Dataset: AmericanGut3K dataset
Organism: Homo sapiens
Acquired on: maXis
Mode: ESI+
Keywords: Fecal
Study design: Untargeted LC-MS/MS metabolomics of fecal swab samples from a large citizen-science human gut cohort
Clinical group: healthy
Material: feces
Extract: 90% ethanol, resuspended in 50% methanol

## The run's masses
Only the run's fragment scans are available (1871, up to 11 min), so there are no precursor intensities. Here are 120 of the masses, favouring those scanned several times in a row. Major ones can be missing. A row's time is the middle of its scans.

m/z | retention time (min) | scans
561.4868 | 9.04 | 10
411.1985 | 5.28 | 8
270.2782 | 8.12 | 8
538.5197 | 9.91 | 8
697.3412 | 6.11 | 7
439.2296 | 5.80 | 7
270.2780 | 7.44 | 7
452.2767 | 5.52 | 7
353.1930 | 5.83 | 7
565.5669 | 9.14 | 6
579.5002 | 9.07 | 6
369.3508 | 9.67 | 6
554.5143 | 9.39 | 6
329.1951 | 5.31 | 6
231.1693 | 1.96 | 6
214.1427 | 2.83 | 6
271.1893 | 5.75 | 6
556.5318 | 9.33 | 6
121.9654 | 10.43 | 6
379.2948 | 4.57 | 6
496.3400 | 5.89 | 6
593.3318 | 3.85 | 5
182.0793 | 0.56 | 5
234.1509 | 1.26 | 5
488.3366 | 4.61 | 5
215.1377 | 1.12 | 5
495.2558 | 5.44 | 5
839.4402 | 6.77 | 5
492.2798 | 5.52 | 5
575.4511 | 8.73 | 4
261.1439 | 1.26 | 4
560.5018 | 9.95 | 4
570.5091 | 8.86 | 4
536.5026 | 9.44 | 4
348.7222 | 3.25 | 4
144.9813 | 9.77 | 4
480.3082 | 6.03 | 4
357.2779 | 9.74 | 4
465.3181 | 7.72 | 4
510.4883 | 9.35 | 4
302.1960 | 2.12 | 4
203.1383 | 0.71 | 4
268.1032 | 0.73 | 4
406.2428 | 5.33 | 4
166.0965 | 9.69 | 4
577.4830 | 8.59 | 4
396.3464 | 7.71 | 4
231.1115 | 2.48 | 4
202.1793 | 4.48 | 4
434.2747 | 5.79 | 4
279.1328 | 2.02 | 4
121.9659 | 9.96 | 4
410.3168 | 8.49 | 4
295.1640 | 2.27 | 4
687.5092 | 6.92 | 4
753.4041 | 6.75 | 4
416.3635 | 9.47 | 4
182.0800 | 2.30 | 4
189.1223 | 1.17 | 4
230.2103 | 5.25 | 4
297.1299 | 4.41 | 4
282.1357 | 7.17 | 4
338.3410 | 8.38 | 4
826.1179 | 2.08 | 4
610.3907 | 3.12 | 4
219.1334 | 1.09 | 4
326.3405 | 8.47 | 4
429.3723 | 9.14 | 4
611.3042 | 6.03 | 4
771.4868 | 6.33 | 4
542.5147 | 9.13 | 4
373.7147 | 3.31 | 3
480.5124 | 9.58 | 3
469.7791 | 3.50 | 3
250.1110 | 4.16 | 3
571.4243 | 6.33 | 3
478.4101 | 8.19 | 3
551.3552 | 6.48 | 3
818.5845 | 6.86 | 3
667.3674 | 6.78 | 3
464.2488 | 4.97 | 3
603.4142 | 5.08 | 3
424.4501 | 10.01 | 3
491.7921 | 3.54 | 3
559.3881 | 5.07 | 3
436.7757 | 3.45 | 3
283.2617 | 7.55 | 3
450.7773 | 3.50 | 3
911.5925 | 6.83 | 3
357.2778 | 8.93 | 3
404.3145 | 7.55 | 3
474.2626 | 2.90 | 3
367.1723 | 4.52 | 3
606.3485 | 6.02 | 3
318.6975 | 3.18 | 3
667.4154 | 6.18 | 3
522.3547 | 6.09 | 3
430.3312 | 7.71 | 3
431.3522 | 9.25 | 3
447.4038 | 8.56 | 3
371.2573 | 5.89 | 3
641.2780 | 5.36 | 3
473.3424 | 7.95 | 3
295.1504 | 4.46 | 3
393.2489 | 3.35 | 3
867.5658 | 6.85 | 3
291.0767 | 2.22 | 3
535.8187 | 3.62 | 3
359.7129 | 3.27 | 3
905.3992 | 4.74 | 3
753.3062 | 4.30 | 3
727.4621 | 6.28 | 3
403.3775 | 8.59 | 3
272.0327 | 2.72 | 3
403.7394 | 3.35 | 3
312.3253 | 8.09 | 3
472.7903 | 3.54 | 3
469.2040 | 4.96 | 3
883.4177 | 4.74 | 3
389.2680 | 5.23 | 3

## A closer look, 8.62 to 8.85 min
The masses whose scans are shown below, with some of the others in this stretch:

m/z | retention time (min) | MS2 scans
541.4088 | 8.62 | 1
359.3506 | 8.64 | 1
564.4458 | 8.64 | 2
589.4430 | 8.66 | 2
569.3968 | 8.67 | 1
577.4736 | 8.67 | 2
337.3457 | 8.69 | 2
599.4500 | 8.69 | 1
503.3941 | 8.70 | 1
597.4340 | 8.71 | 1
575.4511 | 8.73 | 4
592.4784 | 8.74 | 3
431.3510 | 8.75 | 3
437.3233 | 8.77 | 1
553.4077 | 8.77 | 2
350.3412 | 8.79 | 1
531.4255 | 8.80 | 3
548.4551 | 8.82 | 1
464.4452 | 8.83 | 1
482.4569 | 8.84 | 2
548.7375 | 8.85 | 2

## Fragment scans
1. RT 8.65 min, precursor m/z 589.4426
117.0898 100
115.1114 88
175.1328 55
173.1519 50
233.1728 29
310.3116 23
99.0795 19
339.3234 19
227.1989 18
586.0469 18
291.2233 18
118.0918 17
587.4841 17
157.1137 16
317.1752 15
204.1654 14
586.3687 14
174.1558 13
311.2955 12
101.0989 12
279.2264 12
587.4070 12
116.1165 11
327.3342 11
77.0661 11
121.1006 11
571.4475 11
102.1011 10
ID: Ion formula probably C36H61O6+. This scan alone may not settle the call. Confidence 0.76.
Assigned peaks:
  m/z 99.0795 C6H11O+
  m/z 115.1114 C7H15O+
  m/z 117.0898 C6H13O2+
  m/z 121.1006 C9H13+
  m/z 173.1519 C10H21O2+
  m/z 175.1328 C9H19O3+
  m/z 227.1989 C14H27O2+
  m/z 233.1728 C12H25O4+
  m/z 311.2955 C20H39O2+
  m/z 317.1752 C19H25O4+
  m/z 339.3234 C22H43O2+

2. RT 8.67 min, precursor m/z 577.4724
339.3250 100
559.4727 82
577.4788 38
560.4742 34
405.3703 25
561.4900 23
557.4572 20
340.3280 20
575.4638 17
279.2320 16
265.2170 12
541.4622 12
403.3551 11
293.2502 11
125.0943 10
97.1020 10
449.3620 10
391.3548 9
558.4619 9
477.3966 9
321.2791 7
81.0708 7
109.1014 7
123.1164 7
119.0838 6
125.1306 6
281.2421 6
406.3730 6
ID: Ion formula probably C32H65O8+. This scan alone may not settle the call. Some main peaks are unassigned, so the spectrum may be mixed.

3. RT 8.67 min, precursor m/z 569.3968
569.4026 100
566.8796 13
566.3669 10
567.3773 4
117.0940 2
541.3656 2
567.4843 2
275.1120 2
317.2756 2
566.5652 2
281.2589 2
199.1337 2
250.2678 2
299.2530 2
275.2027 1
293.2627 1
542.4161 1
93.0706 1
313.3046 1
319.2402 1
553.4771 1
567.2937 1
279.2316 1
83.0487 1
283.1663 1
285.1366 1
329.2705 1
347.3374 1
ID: Ion formula probably C30H58NaO8+. This scan alone may not settle the call.

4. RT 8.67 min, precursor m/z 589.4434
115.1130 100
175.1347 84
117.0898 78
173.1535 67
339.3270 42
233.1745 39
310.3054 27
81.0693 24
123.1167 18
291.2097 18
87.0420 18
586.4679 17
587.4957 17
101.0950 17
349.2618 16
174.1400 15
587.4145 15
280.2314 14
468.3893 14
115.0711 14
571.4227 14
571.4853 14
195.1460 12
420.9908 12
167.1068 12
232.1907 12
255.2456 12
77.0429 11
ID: Ion formula probably C36H61O6+. This scan alone may not settle the call. Confidence 0.77.
Assigned peaks:
  m/z 81.0693 C6H9+
  m/z 101.0950 C6H13O+
  m/z 115.1130 C7H15O+
  m/z 117.0898 C6H13O2+
  m/z 123.1167 C9H15+
  m/z 167.1068 C10H15O2+
  m/z 173.1535 C10H21O2+
  m/z 233.1745 C12H25O4+
  m/z 291.2097 C22H27+
  m/z 339.3270 C22H43O2+

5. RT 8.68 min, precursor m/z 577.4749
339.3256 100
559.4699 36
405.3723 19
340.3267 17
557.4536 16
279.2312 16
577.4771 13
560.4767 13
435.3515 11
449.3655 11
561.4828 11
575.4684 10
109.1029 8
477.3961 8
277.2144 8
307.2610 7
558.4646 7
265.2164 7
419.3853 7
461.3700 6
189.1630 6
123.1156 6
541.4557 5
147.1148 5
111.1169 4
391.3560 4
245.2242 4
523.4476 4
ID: Ion formula probably C36H65O5+. This scan alone may not settle the call. Confidence 0.68.
Assigned peaks:
  m/z 111.1169 C8H15+
  m/z 123.1156 C9H15+
  m/z 147.1148 C11H15+
  m/z 189.1630 C14H21+
  m/z 245.2242 C18H29+
  m/z 265.2164 C17H29O2+
  m/z 277.2144 C18H29O2+
  m/z 279.2312 C18H31O2+
  m/z 307.2610 C20H35O2+
  m/z 339.3256 C22H43O2+
  m/z 391.3560 C26H47O2+
  m/z 405.3723 C27H49O2+
  m/z 419.3853 C28H51O2+
  m/z 449.3655 C28H49O4+
  m/z 477.3961 C30H53O4+
  m/z 523.4476 C36H59O2+ loss of 3 H2O
  m/z 541.4557 C36H61O3+ loss of 2 H2O
  m/z 559.4699 C36H63O4+ loss of H2O
  m/z 577.4771 C36H65O5+ (precursor)

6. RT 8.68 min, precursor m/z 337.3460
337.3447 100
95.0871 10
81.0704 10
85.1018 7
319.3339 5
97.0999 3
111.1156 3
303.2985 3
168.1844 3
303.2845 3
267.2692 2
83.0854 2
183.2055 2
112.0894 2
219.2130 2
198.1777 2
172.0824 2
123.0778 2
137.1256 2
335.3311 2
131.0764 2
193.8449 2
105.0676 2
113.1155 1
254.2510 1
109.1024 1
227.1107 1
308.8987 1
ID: Ion formula probably C23H45O+.

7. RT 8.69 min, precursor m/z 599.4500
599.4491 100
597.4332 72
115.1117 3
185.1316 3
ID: Ion formula probably C32H64NaO8+. This ion alone may not settle the call.

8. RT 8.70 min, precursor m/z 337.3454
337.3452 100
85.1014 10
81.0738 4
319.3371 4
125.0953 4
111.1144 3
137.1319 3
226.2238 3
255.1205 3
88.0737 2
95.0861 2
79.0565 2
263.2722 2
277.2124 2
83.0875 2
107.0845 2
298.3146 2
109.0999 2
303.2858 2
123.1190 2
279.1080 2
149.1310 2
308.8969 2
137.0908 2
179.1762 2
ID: Ion formula C23H45O+; adduct and structure open. This scan alone may not settle the call.

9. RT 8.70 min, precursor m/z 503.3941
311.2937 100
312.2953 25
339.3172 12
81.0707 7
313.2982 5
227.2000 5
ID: Ion formula probably C28H55O7+. Confidence 0.50.
Assigned peaks:
  m/z 81.0707 C6H9+
  m/z 227.2000 C14H27O2+
  m/z 311.2937 C20H39O2+

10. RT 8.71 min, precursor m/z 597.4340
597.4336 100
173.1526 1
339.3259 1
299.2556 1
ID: Ion formula C32H62NaO8+; adduct and structure open. This ion alone may not settle the call. Confidence 0.92.
Assigned peaks:
  m/z 173.1526 C10H21O2+
  m/z 299.2556 C18H35O3+
  m/z 339.3259 C22H43O2+
  m/z 597.4336 C32H62NaO8+ (precursor)

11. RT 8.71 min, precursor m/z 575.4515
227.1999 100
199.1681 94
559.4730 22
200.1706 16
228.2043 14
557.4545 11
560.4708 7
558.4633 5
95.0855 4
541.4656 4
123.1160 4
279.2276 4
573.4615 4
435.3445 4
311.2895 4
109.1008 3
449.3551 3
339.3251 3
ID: Ion formula probably C32H63O8+. This scan alone may not settle the call. Confidence 0.79.
Assigned peaks:
  m/z 95.0855 C7H11+
  m/z 123.1160 C9H15+
  m/z 199.1681 C12H23O2+
  m/z 227.1999 C14H27O2+
Candidates for C32H62O8 [M+H]+, with the chance of each:
  10% CCCCCCCCCCCC(=O)OCCOCCOCCOCCOCCOC(=O)CCCCCCCCC
  90% something else

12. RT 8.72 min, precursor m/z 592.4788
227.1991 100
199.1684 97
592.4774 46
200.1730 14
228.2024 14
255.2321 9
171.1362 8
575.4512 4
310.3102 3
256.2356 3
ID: Ion formula probably C32H66NO8+. This ion alone may not settle the call. Confidence 0.83.
Assigned peaks:
  m/z 171.1362 C10H19O2+
  m/z 199.1684 C12H23O2+
  m/z 227.1991 C14H27O2+
  m/z 255.2321 C16H31O2+
  m/z 592.4774 C32H66NO8+ (precursor)

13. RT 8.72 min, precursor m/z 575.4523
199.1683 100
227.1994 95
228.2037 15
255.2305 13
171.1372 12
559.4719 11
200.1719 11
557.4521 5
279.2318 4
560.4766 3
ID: [M+H]+ of C32H62O8; probably CCCCCCCCCCCC(=O)OCCOCCOCCOCCOCCOC(=O)CCCCCCCCC or a near isomer. Confidence 0.70. Likely class: Glycerolipids.
Assigned peaks:
  m/z 171.1372 C10H19O2+
  m/z 199.1683 C12H23O2+
  m/z 227.1994 C14H27O2+
  m/z 255.2305 C16H31O2+

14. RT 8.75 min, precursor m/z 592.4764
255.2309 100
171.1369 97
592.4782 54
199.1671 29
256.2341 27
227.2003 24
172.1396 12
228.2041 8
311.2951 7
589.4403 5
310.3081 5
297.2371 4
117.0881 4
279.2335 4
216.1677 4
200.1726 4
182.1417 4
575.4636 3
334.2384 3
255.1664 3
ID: Elutes with scan 13, and the two masses fit one molecule, C32H62O8, as [M+H]+ there and [M+NH4]+ here. So this ion is probably C32H66NO8+.
Assigned peaks:
  m/z 171.1369 C10H19O2+
  m/z 199.1671 C12H23O2+
  m/z 227.2003 C14H27O2+
  m/z 255.2309 C16H31O2+
  m/z 279.2335 C18H31O2+
  m/z 310.3081 C20H40NO+
  m/z 311.2951 C20H39O2+
  m/z 592.4782 C32H66NO8+ (precursor)
Candidates for C32H62O8 [M+NH4]+, with the chance of each:
  20% CCCCCCCCCCCCCC(=O)OCCOCCOCCOCCOCCOC(=O)CCCCCCC (in silico)
  4% CCCCCCCCCCCC(=O)OCCOCCOCCOCCOCCOC(=O)CCCCCCCCC
  76% something else

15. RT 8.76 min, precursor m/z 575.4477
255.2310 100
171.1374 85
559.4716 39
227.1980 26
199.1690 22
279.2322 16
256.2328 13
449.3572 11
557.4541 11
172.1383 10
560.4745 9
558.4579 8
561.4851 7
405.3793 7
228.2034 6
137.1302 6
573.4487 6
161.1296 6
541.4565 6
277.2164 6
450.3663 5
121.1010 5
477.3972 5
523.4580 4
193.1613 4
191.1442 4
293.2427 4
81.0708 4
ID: Ion formula C32H63O8+; adduct and structure open. This scan alone may not settle the call. Confidence 0.92.
Assigned peaks:
  m/z 121.1010 C9H13+
  m/z 171.1374 C10H19O2+
  m/z 199.1690 C12H23O2+
  m/z 227.1980 C14H27O2+
  m/z 255.2310 C16H31O2+
  m/z 277.2164 C18H29O2+
  m/z 279.2322 C18H31O2+
  m/z 477.3972 C30H53O4+
Candidates for C32H62O8 [M+H]+, with the chance of each:
  10% CCCCCCCCCCCC(=O)OCCOCCOCCOCCOCCOC(=O)CCCCCCCCC
  90% something else

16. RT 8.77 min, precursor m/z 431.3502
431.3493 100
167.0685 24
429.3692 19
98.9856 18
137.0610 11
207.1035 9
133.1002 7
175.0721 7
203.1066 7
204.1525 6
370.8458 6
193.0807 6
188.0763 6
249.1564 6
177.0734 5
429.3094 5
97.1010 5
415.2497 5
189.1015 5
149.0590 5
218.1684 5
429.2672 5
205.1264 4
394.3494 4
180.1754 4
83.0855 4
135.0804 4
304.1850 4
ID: Ion formula probably C28H47O3+.

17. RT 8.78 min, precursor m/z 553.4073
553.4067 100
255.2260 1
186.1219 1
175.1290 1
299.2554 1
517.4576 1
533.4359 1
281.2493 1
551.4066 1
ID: Ion formula probably C30H58NaO7+. This ion alone may not settle the call.

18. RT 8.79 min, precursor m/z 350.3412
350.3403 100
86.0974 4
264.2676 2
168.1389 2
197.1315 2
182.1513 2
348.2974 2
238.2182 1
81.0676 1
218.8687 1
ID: Ion formula probably C23H44NO+. This scan alone may not settle the call. Confidence 0.70.
Assigned peaks:
  m/z 86.0974 C5H12N+
  m/z 168.1389 C10H18NO+
  m/z 238.2182 C15H28NO+
  m/z 264.2676 C18H34N+ loss of C5H10O
  m/z 350.3403 C23H44NO+ (precursor)

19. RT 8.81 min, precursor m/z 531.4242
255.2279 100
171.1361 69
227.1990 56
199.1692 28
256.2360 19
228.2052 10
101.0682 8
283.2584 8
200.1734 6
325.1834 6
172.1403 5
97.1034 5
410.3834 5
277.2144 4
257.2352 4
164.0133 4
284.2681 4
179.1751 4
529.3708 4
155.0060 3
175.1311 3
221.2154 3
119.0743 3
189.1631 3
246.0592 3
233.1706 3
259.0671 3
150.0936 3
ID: Ion formula C30H59O7+; adduct and structure open. This scan alone may not settle the call. Confidence 0.93.
Assigned peaks:
  m/z 171.1361 C10H19O2+
  m/z 199.1692 C12H23O2+
  m/z 227.1990 C14H27O2+
  m/z 277.2144 C18H29O2+

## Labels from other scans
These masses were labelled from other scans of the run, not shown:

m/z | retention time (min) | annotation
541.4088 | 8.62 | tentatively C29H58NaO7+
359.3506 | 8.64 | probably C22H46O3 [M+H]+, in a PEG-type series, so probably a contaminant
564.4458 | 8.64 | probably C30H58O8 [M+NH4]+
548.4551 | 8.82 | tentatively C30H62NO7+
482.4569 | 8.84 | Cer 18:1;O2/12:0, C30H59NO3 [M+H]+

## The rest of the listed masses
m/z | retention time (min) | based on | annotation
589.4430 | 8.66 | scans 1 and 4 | tentatively C36H61O6+
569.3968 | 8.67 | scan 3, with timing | probably [M+Na]+ of the molecule that gives 564.4458 (C30H58O8)
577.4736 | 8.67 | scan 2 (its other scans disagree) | tentatively C32H65O8+ (the spectrum may be mixed)
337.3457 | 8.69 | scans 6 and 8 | tentatively C23H45O+
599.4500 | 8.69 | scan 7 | tentatively C32H64NaO8+
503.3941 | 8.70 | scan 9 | tentatively C28H55O7+
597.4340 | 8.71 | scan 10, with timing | probably [M+Na]+ of the molecule that gives 575.4511 (C32H62O8), usually a lab contaminant
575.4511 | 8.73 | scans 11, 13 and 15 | likely CCCCCCCCCCCC(=O)OCCOCCOCCOCCOCCOC(=O)CCCCCCCCC or an isomer, C32H62O8 [M+H]+, usually a lab contaminant
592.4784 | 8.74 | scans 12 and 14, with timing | probably [M+NH4]+ of the molecule that gives 575.4511 (C32H62O8), usually a lab contaminant
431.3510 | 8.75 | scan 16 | tentatively C28H47O3+
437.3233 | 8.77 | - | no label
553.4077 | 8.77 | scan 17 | tentatively C30H58NaO7+
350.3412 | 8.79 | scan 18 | tentatively C23H44NO+
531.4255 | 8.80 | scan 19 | probably C30H59O7+
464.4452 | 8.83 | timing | probably [M+H-H2O]+ of the molecule that gives 482.4569 (Cer 18:1;O2/12:0)
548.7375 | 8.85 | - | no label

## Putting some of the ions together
- At 8.64 min, 2 masses probably come from one molecule, C30H58O8: 564.4458 [M+NH4]+ and 569.3968 [M+Na]+.
- At 8.73 min, 3 masses probably come from one molecule, likely CCCCCCCCCCCC(=O)OCCOCCOCCOCCOCCOC(=O)CCCCCCCCC or an isomer (C32H62O8), usually a lab contaminant: 575.4511 [M+H]+, 597.4340 [M+Na]+ and 592.4784 [M+NH4]+.
- At 8.84 min, 2 masses probably come from one molecule, Cer 18:1;O2/12:0 (C30H59NO3): 482.4569 [M+H]+ and 464.4452 [M+H-H2O]+.